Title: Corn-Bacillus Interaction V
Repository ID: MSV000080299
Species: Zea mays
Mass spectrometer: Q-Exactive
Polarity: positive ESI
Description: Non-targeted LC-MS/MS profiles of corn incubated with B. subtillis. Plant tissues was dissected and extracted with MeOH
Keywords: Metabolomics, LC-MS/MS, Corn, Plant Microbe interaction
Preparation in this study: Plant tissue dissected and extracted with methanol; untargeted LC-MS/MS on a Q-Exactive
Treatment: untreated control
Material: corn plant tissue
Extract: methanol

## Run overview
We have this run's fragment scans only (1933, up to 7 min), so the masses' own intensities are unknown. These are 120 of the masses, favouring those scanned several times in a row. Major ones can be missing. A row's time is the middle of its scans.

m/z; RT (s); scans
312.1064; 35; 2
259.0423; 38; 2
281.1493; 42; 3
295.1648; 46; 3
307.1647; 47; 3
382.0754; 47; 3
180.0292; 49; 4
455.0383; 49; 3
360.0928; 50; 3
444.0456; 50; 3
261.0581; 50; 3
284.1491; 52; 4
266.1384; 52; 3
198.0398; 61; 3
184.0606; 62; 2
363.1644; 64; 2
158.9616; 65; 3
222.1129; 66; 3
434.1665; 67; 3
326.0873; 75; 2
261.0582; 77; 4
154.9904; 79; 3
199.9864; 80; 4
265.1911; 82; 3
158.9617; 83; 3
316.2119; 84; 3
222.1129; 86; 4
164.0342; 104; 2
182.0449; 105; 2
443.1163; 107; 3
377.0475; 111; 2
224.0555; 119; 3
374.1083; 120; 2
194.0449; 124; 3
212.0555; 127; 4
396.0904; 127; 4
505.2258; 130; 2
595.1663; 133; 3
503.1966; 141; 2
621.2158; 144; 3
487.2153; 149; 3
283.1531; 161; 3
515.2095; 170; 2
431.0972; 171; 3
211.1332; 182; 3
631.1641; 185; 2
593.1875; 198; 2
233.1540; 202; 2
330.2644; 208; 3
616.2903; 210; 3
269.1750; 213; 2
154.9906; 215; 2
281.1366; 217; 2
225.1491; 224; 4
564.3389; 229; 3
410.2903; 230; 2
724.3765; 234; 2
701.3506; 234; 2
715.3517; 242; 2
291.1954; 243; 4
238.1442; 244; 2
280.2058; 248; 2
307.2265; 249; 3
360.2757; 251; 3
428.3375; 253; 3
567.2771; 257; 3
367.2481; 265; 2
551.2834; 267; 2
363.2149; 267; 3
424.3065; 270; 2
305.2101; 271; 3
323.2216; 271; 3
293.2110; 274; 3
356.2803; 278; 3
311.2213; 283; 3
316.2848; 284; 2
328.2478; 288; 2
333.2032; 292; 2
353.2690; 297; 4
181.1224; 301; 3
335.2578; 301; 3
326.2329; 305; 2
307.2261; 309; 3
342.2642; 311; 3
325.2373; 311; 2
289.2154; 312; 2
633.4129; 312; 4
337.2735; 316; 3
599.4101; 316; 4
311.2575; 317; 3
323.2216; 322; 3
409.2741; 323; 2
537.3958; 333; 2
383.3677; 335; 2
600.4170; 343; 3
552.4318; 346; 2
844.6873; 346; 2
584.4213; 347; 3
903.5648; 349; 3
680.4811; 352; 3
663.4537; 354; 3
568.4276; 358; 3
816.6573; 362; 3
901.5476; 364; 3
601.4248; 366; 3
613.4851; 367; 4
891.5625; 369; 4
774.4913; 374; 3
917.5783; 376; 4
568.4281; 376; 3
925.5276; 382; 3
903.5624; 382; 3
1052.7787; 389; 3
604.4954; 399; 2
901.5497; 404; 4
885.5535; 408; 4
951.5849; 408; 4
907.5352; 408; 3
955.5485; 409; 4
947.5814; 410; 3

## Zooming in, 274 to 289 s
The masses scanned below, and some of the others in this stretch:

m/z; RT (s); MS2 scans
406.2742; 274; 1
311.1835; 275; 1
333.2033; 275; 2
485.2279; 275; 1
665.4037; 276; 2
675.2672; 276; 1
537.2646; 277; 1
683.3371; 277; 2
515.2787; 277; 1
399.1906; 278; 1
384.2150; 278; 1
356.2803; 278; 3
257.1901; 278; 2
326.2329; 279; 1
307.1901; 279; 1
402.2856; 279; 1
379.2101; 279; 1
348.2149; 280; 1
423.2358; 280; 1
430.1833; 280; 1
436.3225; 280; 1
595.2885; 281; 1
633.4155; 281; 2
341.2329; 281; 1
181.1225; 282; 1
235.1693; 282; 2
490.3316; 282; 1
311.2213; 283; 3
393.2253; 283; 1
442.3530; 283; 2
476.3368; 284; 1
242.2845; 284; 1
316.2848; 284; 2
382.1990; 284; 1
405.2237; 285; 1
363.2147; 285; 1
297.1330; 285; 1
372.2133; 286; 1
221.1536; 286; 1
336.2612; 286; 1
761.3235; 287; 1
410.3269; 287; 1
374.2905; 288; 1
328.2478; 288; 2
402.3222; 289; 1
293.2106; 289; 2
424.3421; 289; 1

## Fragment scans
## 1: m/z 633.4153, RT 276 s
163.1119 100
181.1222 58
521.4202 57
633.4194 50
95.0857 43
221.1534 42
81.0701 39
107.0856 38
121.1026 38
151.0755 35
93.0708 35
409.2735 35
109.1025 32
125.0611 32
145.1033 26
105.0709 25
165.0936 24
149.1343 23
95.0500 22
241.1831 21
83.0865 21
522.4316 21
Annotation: Low-mass fragments fit 163.1119 C11H15O+, 107.0856 C8H11+, 95.0857 C7H11+, 95.0500 C6H7O+, 81.0701 C6H9+.

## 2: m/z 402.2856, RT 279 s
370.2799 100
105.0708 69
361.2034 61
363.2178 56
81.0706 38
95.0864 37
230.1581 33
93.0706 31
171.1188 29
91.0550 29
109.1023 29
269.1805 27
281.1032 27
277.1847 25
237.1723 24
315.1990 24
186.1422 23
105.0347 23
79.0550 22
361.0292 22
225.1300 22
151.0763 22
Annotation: Best ion formula, uncertain: C21H40NO6+. Another ion of the same compound would help confirm this.

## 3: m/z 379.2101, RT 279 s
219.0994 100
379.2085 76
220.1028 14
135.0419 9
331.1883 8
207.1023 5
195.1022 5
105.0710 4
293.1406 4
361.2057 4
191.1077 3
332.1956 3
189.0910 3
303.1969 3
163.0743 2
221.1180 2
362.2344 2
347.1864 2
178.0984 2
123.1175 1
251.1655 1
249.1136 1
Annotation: Best ion formula, uncertain: C19H32NaO6+. Another ion of the same compound would help confirm this. Confidence 0.82.
Fragment ions: 379.2085 C19H32NaO6+ (precursor); 331.1883 C18H28NaO4+; 219.0994 C11H16NaO3+; 207.1023 C12H15O3+; 195.1022 C11H15O3+; 135.0419 C6H8NaO2+

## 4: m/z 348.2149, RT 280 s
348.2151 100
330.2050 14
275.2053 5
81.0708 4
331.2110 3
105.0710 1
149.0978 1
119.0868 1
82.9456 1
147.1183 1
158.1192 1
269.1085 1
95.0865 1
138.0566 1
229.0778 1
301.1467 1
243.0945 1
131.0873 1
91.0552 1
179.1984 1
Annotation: Best ion formula, uncertain: C18H31NNaO4+. Confidence 0.79.
Fragment ions: 348.2151 C18H31NNaO4+ (precursor); 330.2050 C18H29NNaO3+; 95.0865 C7H11+; 91.0552 C7H7+; 81.0708 C6H9+

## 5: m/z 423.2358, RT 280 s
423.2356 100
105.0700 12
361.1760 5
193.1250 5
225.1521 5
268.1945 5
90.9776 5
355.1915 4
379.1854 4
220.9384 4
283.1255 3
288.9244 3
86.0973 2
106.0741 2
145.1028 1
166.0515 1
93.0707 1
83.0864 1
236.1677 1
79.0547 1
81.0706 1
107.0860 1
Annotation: Low-mass fragments fit 107.0860 C8H11+, 105.0700 C8H9+, 93.0707 C7H9+, 86.0973 C5H12N+, 81.0706 C6H9+, 79.0547 C6H7+.

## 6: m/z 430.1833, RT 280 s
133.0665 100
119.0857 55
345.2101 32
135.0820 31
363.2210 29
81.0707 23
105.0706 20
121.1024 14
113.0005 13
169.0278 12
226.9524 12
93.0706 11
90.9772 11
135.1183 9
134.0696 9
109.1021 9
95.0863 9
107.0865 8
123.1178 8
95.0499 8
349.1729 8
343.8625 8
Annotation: Low-mass fragments fit 119.0857 C9H11+, 105.0706 C8H9+, 95.0863 C7H11+, 95.0499 C6H7O+, 93.0706 C7H9+, 81.0707 C6H9+.

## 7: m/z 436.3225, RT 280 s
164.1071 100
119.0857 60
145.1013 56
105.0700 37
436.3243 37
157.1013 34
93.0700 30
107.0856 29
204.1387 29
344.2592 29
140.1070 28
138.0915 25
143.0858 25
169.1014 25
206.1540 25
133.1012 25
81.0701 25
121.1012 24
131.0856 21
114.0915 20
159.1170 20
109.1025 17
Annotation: Formula candidates: C29H42NO2+ 0.90. Assuming C29H42NO2+: fragment formulas: 344.2592 C22H34NO2+, 206.1540 C13H20NO+, 204.1387 C13H18NO+, 169.1014 C13H13+, 164.1071 C10H14NO+, 159.1170 C12H15+, 157.1013 C12H13+, 145.1013 C11H13+, 143.0858 C11H11+, 140.1070 C8H14NO+, 138.0915 C8H12NO+, 133.1012 C10H13+, 131.0856 C10H11+, 119.0857 C9H11+, 114.0915 C6H12NO+, 107.0856 C8H11+, 105.0700 C8H9+, 93.0700 C7H9+, 81.0701 C6H9+.

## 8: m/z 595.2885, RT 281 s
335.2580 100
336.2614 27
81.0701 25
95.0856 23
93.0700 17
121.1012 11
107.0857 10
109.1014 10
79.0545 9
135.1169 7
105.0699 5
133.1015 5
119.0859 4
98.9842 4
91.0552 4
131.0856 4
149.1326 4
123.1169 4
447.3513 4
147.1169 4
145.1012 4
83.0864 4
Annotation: Probably LPI 18:3, C27H47O12P, as [M+H]+. Confidence 0.73.
Fragment ions: 335.2580 C21H35O3+; 135.1169 C10H15+; 133.1015 C10H13+; 131.0856 C10H11+; 119.0859 C9H11+; 109.1014 C8H13+; 107.0857 C8H11+; 105.0699 C8H9+; 98.9842 H4O4P+; 95.0856 C7H11+; 93.0700 C7H9+; 91.0552 C7H7+; 81.0701 C6H9+; 79.0545 C6H7+

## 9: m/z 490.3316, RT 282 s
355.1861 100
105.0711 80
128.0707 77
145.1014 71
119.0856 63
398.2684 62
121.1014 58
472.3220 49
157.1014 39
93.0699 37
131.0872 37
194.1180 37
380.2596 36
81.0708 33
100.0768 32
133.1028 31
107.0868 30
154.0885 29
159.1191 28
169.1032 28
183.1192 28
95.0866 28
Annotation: Neutral losses: H2O to 472.3220. Low-mass fragments fit 157.1014 C12H13+, 145.1014 C11H13+, 128.0707 C6H10NO2+, 119.0856 C9H11+, 93.0699 C7H9+.

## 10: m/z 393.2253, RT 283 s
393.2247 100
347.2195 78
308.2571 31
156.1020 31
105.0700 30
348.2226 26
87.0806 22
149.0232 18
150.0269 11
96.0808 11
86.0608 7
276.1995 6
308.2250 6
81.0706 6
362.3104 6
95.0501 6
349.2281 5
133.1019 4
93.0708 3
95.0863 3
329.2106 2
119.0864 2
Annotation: Best ion formula, uncertain: C20H34NaO6+. Confidence 0.50.
Chance of each structure for C20H34O6 [M+Na]+: 0.22 TXB2, CCCCCC(O)C=CC1OC(O)CC(O)C1CC=CCCCC(=O)O; 0.78 something else
Fragment ions: 393.2247 C20H34NaO6+ (precursor); 347.2195 C19H32NaO4+; 149.0232 C8H5O3+; 133.1019 C10H13+; 105.0700 C8H9+; 95.0501 C6H7O+; 87.0806 C5H11O+; 81.0706 C6H9+

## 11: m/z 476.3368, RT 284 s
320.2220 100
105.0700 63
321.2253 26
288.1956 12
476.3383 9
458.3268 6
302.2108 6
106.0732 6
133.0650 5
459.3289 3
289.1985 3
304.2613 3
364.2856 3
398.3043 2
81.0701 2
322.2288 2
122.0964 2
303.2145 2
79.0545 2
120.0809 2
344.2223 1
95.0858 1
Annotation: Best ion formula, uncertain: C28H46NO5+. A better scan would help confirm this. Confidence 0.83.
Fragment ions: 476.3383 C28H46NO5+ (precursor); 458.3268 C28H44NO4+; 320.2220 C19H30NO3+; 302.2108 C19H28NO2+; 288.1956 C18H26NO2+; 133.0650 C9H9O+; 105.0700 C8H9+

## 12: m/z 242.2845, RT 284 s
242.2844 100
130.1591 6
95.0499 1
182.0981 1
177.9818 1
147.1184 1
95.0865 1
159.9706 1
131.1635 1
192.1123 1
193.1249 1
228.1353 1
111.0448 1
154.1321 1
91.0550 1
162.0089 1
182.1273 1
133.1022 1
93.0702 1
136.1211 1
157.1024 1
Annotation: Ion formula C16H36N+; adduct and structure open.

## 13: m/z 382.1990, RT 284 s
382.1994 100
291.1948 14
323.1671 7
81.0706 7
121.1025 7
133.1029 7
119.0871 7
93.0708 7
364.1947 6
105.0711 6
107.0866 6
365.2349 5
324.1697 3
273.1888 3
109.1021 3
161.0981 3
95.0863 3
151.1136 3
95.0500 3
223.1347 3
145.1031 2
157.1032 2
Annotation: Low-mass fragments fit 95.0863 C7H11+, 81.0706 C6H9+.

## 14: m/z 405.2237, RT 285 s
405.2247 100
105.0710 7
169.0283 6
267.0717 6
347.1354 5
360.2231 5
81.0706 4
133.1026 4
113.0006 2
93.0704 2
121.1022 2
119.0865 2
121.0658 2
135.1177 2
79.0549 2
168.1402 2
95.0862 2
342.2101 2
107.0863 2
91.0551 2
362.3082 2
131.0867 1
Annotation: Best ion formula, uncertain: C21H34NaO6+. Another ion of the same compound would help confirm this.

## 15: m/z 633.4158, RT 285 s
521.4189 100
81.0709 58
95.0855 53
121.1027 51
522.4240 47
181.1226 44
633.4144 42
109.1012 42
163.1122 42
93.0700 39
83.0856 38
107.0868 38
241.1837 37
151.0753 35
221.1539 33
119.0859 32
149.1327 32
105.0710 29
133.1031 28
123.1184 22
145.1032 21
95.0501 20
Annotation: Low-mass fragments fit 163.1122 C11H15O+, 149.1327 C11H17+, 119.0859 C9H11+, 109.1012 C8H13+, 95.0855 C7H11+, 93.0700 C7H9+, 83.0856 C6H11+.

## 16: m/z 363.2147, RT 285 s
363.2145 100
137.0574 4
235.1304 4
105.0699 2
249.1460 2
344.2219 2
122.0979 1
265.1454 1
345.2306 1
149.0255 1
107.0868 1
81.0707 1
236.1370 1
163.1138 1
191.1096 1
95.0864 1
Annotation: C19H32NaO5+; most likely C19H32O5 as [M+Na]+. No structure assigned. Confidence 0.87.
Fragment ions: 363.2145 C19H32NaO5+ (precursor); 249.1460 C13H22NaO3+; 235.1304 C12H20NaO3+; 137.0574 C6H10NaO2+; 105.0699 C8H9+; 95.0864 C7H11+; 81.0707 C6H9+

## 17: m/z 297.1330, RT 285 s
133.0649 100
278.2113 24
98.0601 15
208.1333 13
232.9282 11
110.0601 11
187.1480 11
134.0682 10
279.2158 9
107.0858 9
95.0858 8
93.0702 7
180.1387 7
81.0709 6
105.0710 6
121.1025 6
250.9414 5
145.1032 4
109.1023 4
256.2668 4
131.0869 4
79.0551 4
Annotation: Ion formula C15H21O6+; adduct and structure open. A better scan would help confirm this. Confidence 0.96.
Fragment ions: 133.0649 C9H9O+; 107.0858 C8H11+; 95.0858 C7H11+; 93.0702 C7H9+; 81.0709 C6H9+

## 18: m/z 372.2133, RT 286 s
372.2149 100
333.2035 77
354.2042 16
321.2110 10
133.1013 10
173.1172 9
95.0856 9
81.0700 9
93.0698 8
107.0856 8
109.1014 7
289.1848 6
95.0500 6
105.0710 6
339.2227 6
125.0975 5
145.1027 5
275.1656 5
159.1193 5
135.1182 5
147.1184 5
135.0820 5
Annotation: Formula candidates: C17H30N3O6+ 0.85. If right, neutral C17H29N3O6, [M+H]+. Assuming C17H30N3O6+: assigned ions: 354.2042 C17H28N3O5+, 333.2035 C15H29N2O6+, 173.1172 C9H17O3+, 133.1013 C10H13+, 109.1014 C8H13+, 107.0856 C8H11+, 95.0856 C7H11+, 95.0500 C6H7O+, 93.0698 C7H9+, 81.0700 C6H9+.

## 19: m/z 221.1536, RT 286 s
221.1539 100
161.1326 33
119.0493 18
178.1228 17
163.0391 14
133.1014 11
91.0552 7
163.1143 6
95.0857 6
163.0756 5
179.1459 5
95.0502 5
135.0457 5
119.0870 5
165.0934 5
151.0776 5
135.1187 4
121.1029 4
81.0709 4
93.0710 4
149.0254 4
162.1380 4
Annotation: Ion formula C14H21O2+; adduct and structure open. Possibly formed in the source.

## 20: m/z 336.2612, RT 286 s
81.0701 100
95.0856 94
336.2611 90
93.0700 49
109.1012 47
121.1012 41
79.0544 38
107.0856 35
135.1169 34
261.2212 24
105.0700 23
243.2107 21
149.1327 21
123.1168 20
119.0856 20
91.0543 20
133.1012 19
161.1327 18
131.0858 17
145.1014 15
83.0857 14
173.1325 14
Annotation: Best ion formula, uncertain: C21H35O3+. What was isolated is the M+1 isotope of that ion. Confidence 0.90.

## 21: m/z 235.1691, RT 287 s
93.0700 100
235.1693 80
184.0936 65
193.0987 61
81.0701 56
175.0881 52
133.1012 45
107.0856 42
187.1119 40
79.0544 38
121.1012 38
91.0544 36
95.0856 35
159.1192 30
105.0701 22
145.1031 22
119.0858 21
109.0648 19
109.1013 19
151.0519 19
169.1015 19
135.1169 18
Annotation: C15H23O2+; most likely C15H22O2 as [M+H]+. No structure assigned. Confidence 0.82.
Fragment ions: 235.1693 C15H23O2+ (precursor); 187.1119 C13H15O+; 169.1015 C13H13+; 135.1169 C10H15+; 133.1012 C10H13+; 119.0858 C9H11+; 109.1013 C8H13+; 109.0648 C7H9O+; 107.0856 C8H11+; 105.0701 C8H9+; 95.0856 C7H11+; 93.0700 C7H9+; 91.0544 C7H7+; 81.0701 C6H9+; 79.0544 C6H7+

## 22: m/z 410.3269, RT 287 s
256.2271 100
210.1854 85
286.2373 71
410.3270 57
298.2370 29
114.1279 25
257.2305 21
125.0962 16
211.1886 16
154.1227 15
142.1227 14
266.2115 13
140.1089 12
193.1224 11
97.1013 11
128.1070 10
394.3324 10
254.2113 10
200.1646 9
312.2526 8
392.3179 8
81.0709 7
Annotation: C24H44NO4+; most likely C24H43NO4 as [M+H]+. No structure assigned. Confidence 0.83.
Fragment ions: 410.3270 C24H44NO4+ (precursor); 392.3179 C24H42NO3+; 312.2526 C18H34NO3+; 298.2370 C17H32NO3+; 286.2373 C16H32NO3+; 266.2115 C16H28NO2+; 256.2271 C15H30NO2+; 254.2113 C15H28NO2+; 210.1854 C13H24NO+; 200.1646 C11H22NO2+; 193.1224 C12H17O2+; 154.1227 C9H16NO+; 142.1227 C8H16NO+; 128.1070 C7H14NO+; 125.0962 C8H13O+; 114.1279 C7H16N+; 97.1013 C7H13+

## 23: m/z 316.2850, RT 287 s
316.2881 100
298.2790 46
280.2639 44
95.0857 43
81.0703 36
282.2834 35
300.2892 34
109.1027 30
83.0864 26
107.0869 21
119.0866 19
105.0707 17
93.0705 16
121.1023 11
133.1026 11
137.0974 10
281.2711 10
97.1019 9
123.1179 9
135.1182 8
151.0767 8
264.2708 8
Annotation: Neutral losses: 2 H2O to 280.2639. Low-mass fragments fit 105.0707 C8H9+, 97.1019 C7H13+, 95.0857 C7H11+, 93.0705 C7H9+, 83.0864 C6H11+, 81.0703 C6H9+.

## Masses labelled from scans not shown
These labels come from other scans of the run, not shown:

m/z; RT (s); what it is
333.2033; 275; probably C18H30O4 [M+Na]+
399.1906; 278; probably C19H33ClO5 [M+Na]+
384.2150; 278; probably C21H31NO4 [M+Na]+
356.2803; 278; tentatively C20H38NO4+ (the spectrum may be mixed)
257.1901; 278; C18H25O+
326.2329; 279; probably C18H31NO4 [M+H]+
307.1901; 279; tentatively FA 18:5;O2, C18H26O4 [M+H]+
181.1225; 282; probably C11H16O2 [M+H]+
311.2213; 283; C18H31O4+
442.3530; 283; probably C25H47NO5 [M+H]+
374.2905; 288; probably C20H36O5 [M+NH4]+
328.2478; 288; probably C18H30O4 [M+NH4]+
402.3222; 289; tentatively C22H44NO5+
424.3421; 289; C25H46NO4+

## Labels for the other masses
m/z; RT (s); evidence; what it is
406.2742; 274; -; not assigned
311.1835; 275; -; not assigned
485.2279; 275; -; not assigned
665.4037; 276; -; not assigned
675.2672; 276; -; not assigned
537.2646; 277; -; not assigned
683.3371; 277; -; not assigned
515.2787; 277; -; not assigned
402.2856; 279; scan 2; tentatively C21H40NO6+
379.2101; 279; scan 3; tentatively C19H32NaO6+
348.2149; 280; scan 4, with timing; probably [M+Na]+ of the molecule that gives 326.2329 (C18H31NO4)
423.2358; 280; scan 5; not assigned
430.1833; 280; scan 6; not assigned
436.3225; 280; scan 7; not assigned
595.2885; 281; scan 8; likely LPI 18:3, C27H47O12P [M+H]+
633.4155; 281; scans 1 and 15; not assigned
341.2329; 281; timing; probably [M+H]+ of the molecule that gives 363.2147 (C19H32O5)
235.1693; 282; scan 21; probably C15H22O2 [M+H]+
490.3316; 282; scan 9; not assigned
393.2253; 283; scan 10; tentatively C20H34NaO6+
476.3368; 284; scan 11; tentatively C28H46NO5+
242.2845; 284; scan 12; probably C16H36N+
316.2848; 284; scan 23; not assigned
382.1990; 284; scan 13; not assigned
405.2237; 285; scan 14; tentatively C21H34NaO6+
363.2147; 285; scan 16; probably C19H32O5 [M+Na]+
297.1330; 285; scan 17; probably C15H21O6+
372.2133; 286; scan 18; not assigned
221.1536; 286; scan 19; probably C14H21O2+
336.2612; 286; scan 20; perhaps an isotope peak of C21H35O3+
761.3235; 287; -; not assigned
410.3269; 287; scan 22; probably C24H43NO4 [M+H]+
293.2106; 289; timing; probably [M+H-H2O]+ of the molecule that gives 328.2478 (C18H30O4)

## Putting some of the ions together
- At 279 s, 2 masses probably come from one molecule, C18H31NO4: 326.2329 [M+H]+ and 348.2149 [M+Na]+.
- At 285 s, 2 masses probably come from one molecule, C19H32O5: 363.2147 [M+Na]+ and 341.2329 [M+H]+.
- At 288 s, 2 masses probably come from one molecule, C18H30O4: 328.2478 [M+NH4]+ and 293.2106 [M+H-H2O]+.